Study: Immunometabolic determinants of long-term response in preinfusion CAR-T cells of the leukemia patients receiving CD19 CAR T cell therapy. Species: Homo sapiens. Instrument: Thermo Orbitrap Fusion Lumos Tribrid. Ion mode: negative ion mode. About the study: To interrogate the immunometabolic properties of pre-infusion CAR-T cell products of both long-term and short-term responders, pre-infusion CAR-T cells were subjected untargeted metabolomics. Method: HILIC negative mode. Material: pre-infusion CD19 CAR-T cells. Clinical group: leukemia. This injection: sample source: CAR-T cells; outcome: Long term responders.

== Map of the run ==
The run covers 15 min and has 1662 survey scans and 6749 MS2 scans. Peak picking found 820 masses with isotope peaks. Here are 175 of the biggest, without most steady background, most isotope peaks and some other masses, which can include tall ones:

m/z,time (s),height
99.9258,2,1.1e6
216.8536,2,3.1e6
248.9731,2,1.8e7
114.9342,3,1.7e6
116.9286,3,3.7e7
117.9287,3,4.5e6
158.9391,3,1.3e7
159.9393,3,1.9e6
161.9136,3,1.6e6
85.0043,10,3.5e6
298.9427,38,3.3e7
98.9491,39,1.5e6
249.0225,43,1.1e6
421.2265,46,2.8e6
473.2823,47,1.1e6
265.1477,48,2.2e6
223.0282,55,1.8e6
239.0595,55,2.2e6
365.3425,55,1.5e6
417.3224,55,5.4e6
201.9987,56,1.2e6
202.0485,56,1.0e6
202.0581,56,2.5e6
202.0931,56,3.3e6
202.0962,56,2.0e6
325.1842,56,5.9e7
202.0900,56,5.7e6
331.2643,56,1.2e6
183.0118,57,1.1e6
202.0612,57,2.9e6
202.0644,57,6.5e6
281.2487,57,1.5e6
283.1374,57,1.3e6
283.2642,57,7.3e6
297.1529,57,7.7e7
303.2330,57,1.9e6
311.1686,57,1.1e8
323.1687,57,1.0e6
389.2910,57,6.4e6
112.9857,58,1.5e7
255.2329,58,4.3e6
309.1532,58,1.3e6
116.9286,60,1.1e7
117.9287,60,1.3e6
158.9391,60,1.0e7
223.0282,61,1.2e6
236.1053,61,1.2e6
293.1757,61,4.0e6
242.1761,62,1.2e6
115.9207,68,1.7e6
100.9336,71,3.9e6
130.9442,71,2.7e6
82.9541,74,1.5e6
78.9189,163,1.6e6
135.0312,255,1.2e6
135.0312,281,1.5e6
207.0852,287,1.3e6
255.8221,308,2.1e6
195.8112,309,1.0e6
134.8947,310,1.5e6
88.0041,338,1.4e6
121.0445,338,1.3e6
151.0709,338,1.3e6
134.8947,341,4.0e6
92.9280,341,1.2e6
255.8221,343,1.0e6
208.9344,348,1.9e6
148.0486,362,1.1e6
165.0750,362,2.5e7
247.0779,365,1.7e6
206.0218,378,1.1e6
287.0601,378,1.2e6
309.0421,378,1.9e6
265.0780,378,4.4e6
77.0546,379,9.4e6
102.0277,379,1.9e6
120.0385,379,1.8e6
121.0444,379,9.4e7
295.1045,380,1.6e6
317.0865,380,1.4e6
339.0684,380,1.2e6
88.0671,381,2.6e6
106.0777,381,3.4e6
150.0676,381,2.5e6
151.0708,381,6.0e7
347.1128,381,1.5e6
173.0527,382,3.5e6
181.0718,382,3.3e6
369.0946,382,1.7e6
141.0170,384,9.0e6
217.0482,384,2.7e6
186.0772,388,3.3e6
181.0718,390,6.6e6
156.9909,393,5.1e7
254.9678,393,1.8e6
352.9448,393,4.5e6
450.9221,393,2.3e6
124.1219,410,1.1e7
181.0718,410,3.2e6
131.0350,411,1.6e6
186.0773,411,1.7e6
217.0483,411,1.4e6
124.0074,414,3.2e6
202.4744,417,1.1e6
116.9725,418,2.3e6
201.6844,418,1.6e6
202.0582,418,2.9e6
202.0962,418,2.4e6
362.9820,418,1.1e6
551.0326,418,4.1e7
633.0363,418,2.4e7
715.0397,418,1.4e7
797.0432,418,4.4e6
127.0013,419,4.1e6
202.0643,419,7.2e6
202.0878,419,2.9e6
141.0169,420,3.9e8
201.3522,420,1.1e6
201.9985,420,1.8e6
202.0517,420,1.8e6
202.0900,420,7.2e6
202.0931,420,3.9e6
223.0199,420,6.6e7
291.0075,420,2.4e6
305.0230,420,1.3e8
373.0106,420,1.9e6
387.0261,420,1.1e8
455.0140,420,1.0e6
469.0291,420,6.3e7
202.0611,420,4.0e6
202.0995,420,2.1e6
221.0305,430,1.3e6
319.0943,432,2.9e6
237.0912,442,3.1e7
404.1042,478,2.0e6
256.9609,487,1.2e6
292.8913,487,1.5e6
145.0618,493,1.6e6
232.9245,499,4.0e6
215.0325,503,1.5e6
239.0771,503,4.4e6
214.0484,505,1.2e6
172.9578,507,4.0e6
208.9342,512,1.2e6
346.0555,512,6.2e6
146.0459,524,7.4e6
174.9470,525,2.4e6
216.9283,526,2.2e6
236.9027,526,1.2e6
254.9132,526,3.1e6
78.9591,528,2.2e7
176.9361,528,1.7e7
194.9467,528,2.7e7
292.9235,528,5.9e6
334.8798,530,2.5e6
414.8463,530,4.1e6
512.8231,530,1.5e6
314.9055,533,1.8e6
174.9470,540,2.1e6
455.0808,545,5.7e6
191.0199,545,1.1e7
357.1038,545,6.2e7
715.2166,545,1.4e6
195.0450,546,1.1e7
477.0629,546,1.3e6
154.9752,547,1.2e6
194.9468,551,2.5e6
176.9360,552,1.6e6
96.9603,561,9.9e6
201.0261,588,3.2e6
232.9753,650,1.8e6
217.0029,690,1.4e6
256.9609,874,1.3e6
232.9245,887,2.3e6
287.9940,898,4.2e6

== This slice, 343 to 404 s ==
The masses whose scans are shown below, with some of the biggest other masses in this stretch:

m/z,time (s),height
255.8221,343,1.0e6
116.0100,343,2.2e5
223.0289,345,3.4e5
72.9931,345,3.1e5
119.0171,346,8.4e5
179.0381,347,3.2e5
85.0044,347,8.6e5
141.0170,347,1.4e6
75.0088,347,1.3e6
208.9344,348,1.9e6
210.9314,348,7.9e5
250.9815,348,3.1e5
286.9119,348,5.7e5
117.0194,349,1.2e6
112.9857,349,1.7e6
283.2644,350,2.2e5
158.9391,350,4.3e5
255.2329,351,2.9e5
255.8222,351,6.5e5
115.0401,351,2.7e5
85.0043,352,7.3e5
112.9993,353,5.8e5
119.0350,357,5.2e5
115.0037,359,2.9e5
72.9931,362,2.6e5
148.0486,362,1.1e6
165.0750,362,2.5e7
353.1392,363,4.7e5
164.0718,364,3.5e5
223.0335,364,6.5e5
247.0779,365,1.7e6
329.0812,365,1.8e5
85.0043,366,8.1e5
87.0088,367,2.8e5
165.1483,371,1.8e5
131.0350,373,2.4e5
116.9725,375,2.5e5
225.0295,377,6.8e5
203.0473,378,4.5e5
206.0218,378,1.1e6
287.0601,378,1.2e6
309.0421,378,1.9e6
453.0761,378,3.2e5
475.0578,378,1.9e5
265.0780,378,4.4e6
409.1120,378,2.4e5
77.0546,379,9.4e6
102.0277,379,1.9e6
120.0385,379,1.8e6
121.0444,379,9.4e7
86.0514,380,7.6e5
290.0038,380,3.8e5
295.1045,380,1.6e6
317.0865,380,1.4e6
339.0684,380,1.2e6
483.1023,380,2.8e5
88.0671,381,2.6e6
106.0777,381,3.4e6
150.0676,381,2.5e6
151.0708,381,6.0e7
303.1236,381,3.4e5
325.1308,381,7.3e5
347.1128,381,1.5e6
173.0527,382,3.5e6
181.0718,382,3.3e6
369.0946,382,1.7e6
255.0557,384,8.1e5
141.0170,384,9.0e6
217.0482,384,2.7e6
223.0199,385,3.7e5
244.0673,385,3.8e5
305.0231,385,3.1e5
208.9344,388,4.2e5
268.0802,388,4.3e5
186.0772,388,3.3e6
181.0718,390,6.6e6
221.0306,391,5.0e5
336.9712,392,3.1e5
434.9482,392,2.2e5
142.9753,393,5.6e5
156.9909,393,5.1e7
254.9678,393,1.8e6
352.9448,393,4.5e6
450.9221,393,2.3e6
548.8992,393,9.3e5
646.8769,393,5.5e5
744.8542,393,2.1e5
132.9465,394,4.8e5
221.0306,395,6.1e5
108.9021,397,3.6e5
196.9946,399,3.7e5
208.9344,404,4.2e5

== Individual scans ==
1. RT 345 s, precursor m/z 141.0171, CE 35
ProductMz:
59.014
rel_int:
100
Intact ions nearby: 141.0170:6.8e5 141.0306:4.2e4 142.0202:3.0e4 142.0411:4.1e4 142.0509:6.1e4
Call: Likely formula C4H8O4 ([M+Na-2H]-, ion C4H6NaO4-). Another ion of the same compound would help confirm this. Confidence 0.83.
Annotated peaks: 59.014 = C2H3O2- (C2H3NaO2 lost)

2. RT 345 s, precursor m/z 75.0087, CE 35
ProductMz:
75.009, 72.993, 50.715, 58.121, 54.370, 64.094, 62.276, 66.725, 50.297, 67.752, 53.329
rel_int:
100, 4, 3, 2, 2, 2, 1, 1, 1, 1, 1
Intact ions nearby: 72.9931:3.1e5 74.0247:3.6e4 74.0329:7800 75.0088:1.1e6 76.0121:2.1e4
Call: Ion formula C2H3O3-; adduct and structure open. A better scan would help confirm this.

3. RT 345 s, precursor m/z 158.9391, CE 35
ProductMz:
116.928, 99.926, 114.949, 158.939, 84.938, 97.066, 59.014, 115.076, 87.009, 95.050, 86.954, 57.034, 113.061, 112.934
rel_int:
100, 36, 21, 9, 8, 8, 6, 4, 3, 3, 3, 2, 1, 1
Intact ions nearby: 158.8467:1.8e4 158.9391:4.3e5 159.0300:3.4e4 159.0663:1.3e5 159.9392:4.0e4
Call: Likely inorganic or metal-containing ion. Confidence 0.80.

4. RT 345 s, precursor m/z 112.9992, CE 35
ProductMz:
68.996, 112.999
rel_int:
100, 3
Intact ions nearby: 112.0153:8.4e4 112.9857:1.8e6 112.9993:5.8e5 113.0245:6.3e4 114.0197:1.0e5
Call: Tentative composition C3HN2O3-. A better scan would help confirm this. Much of the strong signal is not assigned to this ion. The spectrum may be mixed.

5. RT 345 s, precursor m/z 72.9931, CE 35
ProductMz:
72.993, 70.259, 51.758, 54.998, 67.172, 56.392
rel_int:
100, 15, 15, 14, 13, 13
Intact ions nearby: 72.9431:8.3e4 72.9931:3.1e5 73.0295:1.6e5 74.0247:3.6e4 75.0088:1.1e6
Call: Ion formula C2HO3-; adduct and structure open. A better scan would help confirm this.

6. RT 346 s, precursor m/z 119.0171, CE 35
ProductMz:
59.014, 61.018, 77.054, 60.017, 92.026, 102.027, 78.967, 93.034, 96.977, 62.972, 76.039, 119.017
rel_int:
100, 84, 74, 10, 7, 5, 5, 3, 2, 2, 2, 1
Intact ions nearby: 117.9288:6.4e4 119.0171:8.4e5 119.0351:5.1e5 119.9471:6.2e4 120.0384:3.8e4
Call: Ion formula C4H7O2S-; adduct and structure open. A better scan would help confirm this. Much of the strong signal is not assigned to this ion.

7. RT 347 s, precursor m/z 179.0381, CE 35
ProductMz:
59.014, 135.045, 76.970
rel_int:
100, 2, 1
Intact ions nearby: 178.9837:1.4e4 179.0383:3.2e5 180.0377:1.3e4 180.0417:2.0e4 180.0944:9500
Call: Tentative composition C6H11O4S-. Confidence 0.54.
Annotated peaks: 59.014 = C2H3O2-

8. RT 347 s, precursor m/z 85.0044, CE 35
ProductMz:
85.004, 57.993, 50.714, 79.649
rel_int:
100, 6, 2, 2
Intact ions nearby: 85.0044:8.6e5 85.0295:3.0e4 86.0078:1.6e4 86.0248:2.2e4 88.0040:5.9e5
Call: Likely formula C2H2N2O2 ([M-H]-, ion C2HN2O2-). A better scan would help confirm this. Confidence 0.86.
Annotated peaks: 85.004 = C2HN2O2- precursor; 57.993 = CNO2- (HCN lost)

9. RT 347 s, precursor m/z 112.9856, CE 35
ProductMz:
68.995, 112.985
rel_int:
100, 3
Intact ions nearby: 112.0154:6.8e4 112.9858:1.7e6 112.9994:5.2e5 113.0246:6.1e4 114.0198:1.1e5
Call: [M-H]- of C2HF3O2, probably Trifluoroacetic acid, O=C(O)C(F)(F)F. Confidence 0.77. Likely class: Carboxylic acids and derivatives. A better scan would help confirm this.
Ranked candidates for C2HF3O2 [M-H]-: Trifluoroacetic acid, O=C(O)C(F)(F)F: 0.77; something else: 0.23
Annotated peaks: 112.985 = C2F3O2- precursor; 68.995 = CF3- (CO2 lost)

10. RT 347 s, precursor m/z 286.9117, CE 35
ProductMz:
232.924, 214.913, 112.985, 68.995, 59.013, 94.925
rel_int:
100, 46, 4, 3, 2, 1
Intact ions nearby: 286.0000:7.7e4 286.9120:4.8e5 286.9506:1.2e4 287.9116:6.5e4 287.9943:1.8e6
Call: Likely inorganic or metal-containing ion. Confidence 0.80.

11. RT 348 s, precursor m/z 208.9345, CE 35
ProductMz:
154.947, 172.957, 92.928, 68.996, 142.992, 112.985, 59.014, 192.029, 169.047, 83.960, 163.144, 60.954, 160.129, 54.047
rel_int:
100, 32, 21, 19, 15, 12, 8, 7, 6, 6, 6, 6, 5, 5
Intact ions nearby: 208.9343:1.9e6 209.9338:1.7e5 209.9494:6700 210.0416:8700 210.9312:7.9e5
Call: Mass differences fit HCl to 172.957.

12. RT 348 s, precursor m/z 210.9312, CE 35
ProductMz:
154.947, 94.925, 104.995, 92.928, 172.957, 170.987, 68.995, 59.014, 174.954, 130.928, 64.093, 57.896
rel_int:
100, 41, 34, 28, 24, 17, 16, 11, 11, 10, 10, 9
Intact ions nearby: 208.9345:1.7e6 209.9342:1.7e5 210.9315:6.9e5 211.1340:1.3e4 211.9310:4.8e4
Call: Likely inorganic or metal-containing ion. Confidence 0.80.

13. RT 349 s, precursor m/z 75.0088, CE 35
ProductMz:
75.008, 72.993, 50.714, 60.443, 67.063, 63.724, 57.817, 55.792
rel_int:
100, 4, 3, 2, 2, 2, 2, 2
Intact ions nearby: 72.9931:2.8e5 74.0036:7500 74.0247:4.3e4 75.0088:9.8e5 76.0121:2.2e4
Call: Ion formula C2H3O3-; adduct and structure open. A better scan would help confirm this.

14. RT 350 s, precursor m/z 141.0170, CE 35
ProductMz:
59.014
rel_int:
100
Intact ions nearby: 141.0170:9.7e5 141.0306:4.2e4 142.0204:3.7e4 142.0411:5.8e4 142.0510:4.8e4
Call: Likely formula C4H8O4 ([M+Na-2H]-, ion C4H6NaO4-). Another ion of the same compound would help confirm this. Confidence 0.83.
Annotated peaks: 59.014 = C2H3O2- (C2H3NaO2 lost)

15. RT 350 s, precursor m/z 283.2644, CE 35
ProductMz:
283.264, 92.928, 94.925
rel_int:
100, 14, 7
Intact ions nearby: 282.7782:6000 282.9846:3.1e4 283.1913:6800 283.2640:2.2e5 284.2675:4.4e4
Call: Tentative composition C18H35O2-.

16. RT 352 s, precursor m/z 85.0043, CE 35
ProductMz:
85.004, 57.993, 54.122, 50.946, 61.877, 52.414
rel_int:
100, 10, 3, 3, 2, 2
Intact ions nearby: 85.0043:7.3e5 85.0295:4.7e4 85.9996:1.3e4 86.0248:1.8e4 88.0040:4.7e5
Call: Ion formula C2HN2O2-; adduct and structure open. A better scan would help confirm this.

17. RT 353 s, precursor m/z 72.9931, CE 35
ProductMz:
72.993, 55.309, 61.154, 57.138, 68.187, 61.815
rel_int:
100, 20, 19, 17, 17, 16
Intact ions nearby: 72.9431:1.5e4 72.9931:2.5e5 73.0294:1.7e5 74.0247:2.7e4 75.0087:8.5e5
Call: Ion formula C2HO3-; adduct and structure open. A better scan would help confirm this.

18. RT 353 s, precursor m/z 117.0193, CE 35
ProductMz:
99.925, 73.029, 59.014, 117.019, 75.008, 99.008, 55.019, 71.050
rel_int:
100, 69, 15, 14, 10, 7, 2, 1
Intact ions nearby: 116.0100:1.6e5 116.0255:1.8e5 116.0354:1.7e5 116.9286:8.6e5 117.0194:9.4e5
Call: [M-H]- of C4H6O4; best candidate, uncertain: Succinic acid, O=C(O)CCC(=O)O. The spectrum may be mixed.

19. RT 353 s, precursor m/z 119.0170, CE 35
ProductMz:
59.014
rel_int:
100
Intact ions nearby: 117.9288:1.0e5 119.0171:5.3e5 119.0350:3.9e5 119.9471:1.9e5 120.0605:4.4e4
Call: Likely formula C4H8O2S ([M-H]-, ion C4H7O2S-). A better scan would help confirm this. Confidence 0.83.
Ranked candidates for C4H8O2S [M-H]-: 3-(Methylthio)propionic acid, CSCCC(=O)O: 0.25; 2-sulfanylethyl acetate, CC(=O)OCCS: 0.03; something else: 0.72
Annotated peaks: 59.014 = C2H3O2- (C2H4S lost)

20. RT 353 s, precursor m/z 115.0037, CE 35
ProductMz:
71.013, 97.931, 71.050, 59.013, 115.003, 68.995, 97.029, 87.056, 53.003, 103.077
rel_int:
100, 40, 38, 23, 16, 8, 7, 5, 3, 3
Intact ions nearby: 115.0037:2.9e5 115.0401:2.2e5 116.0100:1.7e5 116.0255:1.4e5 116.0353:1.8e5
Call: Mass differences fit CO2 to 71.013. Low-mass fragments fit 71.013 C3H3O2-, 59.013 C2H3O2-. The spectrum may be mixed.

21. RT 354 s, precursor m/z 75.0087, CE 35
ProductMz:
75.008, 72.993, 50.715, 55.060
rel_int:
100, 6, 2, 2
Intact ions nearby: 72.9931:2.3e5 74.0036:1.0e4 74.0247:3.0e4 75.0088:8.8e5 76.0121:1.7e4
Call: Ion formula C2H3O3-; adduct and structure open. A better scan would help confirm this.

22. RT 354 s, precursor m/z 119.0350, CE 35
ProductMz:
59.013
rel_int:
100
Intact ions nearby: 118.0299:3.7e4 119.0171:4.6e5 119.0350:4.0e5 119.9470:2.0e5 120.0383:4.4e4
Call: Ion formula C4H7O4-; adduct and structure open. A better scan would help confirm this. Confidence 0.98. The spectrum may be mixed.
Annotated peaks: 59.013 = C2H3O2- (C2H4O2 lost)

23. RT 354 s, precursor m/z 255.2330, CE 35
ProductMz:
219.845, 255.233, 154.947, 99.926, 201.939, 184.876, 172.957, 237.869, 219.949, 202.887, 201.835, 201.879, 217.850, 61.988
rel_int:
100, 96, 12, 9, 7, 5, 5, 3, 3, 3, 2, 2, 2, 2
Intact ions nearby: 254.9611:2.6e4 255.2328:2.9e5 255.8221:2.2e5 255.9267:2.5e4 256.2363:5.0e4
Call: Ion formula C16H31O2-; adduct and structure open. Much of the strong signal is not assigned to this ion. The spectrum may be mixed.

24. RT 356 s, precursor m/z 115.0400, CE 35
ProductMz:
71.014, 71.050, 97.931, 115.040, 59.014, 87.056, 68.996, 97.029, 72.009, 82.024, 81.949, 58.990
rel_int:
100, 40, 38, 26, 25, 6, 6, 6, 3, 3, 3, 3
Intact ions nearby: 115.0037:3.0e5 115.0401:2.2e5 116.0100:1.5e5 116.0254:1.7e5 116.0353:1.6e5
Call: Ion formula C5H7O3-; adduct and structure open. Confidence 1.00.
Annotated peaks: 115.040 = C5H7O3- precursor; 97.029 = C5H5O2- (H2O lost); 71.050 = C4H7O- (CO2 lost); 71.014 = C3H3O2- (C2H4O lost); 59.014 = C2H3O2- (C3H4O lost)

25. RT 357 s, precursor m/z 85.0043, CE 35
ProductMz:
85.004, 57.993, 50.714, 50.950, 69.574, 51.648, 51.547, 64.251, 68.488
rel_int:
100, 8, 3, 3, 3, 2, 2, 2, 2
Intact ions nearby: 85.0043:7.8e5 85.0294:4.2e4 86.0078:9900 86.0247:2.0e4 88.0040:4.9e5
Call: Ion formula C2HN2O2-; adduct and structure open. A better scan would help confirm this.

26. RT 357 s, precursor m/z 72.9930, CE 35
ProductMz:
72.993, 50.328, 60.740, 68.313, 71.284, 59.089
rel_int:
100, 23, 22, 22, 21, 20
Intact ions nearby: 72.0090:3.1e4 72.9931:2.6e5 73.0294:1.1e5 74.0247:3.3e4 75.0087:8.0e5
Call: Ion formula C2HO3-; adduct and structure open. A better scan would help confirm this.

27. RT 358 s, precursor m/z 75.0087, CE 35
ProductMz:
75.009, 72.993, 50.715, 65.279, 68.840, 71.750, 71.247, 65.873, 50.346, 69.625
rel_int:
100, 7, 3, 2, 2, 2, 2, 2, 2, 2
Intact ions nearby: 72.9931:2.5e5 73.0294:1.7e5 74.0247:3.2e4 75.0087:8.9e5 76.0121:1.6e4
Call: Ion formula C2H3O3-; adduct and structure open. A better scan would help confirm this.

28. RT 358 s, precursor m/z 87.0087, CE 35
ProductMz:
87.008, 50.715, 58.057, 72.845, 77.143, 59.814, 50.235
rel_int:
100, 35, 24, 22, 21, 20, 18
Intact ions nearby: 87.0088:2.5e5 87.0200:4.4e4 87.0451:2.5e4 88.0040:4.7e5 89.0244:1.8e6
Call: Ion formula C3H3O3-; adduct and structure open. A better scan would help confirm this. Much of the strong signal is not assigned to this ion.

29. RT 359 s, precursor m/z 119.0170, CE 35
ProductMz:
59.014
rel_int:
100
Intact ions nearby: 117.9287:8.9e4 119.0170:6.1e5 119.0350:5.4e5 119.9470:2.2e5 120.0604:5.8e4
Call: Ion formula C4H7O2S-; adduct and structure open. Another ion of the same compound would help confirm this. Confidence 0.94. The spectrum may be mixed.
Annotated peaks: 59.014 = C2H3O2- (C2H4S lost)

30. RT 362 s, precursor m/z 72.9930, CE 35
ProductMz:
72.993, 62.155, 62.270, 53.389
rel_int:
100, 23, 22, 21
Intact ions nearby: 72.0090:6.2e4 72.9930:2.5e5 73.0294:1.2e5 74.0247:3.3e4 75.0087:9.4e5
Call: Ion formula C2HO3-; adduct and structure open. A better scan would help confirm this.

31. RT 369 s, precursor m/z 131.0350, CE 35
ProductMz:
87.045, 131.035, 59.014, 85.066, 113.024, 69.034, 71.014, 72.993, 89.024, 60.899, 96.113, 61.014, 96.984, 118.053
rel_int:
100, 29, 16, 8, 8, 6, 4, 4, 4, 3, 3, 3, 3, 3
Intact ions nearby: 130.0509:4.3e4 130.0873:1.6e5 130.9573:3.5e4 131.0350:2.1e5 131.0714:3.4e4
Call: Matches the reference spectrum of Glutaric acid. Formula C5H8O4, ion [M-H]-, structure O=C(O)CCCC(=O)O. Alternative with the same formula: Methylsuccinic acid (CC(CC(=O)O)C(=O)O). Belongs to Organic acids and derivatives / Carboxylic acids and derivatives.
Annotated peaks: 131.035 = C5H7O4- precursor; 113.024 = C5H5O3- (H2O lost); 87.045 = C4H7O2- (CO2 lost); 71.014 = C3H3O2- (C2H4O2 lost); 69.034 = C4H5O- (CH2O3 lost); 59.014 = C2H3O2- (C3H4O2 lost)

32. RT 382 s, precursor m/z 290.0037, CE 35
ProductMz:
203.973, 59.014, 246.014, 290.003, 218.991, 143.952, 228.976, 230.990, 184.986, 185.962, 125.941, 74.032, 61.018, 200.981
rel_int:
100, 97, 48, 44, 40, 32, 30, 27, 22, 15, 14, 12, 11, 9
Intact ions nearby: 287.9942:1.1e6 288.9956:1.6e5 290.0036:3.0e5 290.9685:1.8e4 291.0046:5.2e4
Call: Mass differences fit CO2 to 246.014. Low-mass fragments fit 59.014 C2H3O2-.

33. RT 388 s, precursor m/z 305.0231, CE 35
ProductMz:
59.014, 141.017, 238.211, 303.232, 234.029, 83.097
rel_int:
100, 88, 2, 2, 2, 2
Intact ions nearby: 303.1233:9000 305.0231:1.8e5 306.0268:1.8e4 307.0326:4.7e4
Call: Reads as salt cluster ion (C8H12O8Na3-). A better scan would help confirm this. Confidence 0.94.

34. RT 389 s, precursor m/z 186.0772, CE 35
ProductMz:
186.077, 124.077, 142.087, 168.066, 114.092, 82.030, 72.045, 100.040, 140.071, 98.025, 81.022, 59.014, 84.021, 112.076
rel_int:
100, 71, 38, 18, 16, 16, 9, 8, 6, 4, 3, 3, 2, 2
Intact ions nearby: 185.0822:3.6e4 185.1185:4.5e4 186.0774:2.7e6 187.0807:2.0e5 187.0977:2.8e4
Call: Ion formula C8H12NO4-; adduct and structure open. Confidence 1.00.
Annotated peaks: 186.077 = C8H12NO4- precursor; 168.066 = C8H10NO3- (H2O lost); 142.087 = C7H12NO2- (CO2 lost); 140.071 = C7H10NO2- (CH2O2 lost); 124.077 = C7H10NO- (CH2O3 lost); 114.092 = C6H12NO- (C2O3 lost); 100.040 = C4H6NO2- (C4H6O2 lost); 98.025 = C4H4NO2- (C4H8O2 lost); 82.030 = C4H4NO-; 72.045 = C3H6NO-; 59.014 = C2H3O2-

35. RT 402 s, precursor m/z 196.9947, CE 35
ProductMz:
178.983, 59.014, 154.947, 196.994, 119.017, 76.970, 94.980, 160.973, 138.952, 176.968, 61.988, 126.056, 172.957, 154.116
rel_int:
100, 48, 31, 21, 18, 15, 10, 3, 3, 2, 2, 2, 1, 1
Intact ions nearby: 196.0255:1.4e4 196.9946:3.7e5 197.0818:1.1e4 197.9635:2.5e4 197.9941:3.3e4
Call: Formula C5H10O4S2 ([M-H]-), rings plus double bonds: 1. No structure assigned.
Annotated peaks: 196.994 = C5H9O4S2- precursor; 178.983 = C5H7O3S2- (H2O lost); 154.947 = C2H3O4S2- (C3H6 lost); 119.017 = C4H7O2S- (CH2O2S lost); 94.980 = CH3O3S-; 76.970 = CHO2S-; 59.014 = C2H3O2-

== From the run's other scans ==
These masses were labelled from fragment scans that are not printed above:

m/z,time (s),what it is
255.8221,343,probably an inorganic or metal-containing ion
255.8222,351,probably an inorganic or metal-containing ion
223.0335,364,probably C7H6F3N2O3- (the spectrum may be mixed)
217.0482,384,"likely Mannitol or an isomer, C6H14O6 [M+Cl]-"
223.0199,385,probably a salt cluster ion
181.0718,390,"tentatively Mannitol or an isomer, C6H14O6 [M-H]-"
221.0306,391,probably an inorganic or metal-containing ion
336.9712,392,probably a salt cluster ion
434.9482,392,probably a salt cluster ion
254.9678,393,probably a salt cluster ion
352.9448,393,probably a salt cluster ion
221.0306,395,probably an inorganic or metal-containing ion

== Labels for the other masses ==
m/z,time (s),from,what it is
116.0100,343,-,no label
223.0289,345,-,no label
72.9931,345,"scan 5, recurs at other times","probably C2HO3- (perhaps background, or a peak's tail)"
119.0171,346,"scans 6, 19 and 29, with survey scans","probably an isotope peak of 117.0194, and not the ion that its scan alone suggests"
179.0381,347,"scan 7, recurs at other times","tentatively C6H11O4S- (perhaps background, or a peak's tail)"
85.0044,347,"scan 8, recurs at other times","probably C2H2N2O2 [M-H]- (perhaps background, or a peak's tail)"
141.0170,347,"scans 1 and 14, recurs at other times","probably C4H8O4 [M+Na-2H]- (perhaps background, or a peak's tail)"
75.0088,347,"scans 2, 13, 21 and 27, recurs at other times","probably C2H3O3- (perhaps background, or a peak's tail)"
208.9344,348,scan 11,no label
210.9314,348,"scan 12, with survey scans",probably an isotope peak of 208.9344
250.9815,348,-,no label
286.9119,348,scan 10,probably an inorganic or metal-containing ion
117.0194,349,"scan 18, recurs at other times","tentatively Succinic acid, C4H6O4 [M-H]- (the spectrum may be mixed) (perhaps background, or a peak's tail)"
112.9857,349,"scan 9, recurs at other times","likely Trifluoroacetic acid, C2HF3O2 [M-H]-, usually a lab contaminant (perhaps background, or a peak's tail)"
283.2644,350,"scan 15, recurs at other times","tentatively C18H35O2- (perhaps background, or a peak's tail)"
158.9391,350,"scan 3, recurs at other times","probably an inorganic or metal-containing ion (perhaps background, or a peak's tail)"
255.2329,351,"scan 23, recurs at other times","probably C16H31O2- (the spectrum may be mixed) (perhaps background, or a peak's tail)"
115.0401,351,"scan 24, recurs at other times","C5H7O3- (perhaps background, or a peak's tail)"
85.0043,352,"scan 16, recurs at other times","probably C2HN2O2- (perhaps background, or a peak's tail)"
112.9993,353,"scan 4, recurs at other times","tentatively C3HN2O3- (the spectrum may be mixed) (perhaps background, or a peak's tail)"
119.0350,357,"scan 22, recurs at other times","probably C4H7O4- (the spectrum may be mixed) (perhaps background, or a peak's tail)"
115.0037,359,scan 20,no label
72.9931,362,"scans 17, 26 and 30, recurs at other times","probably C2HO3- (perhaps background, or a peak's tail)"
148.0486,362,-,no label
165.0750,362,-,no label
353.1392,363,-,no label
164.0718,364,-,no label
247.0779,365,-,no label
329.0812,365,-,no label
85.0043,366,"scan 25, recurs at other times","probably C2HN2O2- (perhaps background, or a peak's tail)"
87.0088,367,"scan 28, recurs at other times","probably C3H3O3- (the spectrum may be mixed) (perhaps background, or a peak's tail)"
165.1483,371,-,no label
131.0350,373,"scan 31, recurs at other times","putatively Glutaric acid or an isomer, C5H8O4 [M-H]- (perhaps background, or a peak's tail)"
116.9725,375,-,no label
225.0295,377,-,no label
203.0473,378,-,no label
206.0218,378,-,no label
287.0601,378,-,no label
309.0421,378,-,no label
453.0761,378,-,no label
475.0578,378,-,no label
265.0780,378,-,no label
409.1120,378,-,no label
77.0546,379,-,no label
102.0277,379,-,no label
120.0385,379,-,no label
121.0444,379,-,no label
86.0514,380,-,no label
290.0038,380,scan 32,no label
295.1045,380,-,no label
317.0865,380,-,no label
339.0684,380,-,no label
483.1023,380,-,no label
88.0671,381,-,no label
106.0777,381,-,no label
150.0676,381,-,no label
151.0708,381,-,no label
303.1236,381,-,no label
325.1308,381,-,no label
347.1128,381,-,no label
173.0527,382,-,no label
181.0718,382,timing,probably [M-H]- of the molecule that gives 217.0482 (likely Mannitol or an isomer)
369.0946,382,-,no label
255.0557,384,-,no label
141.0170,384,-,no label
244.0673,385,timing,probably [M+NO3]- of the molecule that gives 217.0482 (likely Mannitol or an isomer)
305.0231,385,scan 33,probably a salt cluster ion
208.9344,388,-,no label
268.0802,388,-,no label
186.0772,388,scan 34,C8H12NO4-
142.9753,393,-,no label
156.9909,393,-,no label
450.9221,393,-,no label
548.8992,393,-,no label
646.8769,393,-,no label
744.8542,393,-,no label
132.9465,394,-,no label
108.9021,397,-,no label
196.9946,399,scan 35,probably C5H10O4S2 [M-H]-
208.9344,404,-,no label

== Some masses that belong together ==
- At 384 s, 3 masses probably come from one molecule, likely Mannitol or an isomer (C6H14O6): 217.0482 [M+Cl]-, 181.0718 [M-H]- and 244.0673 [M+NO3]-.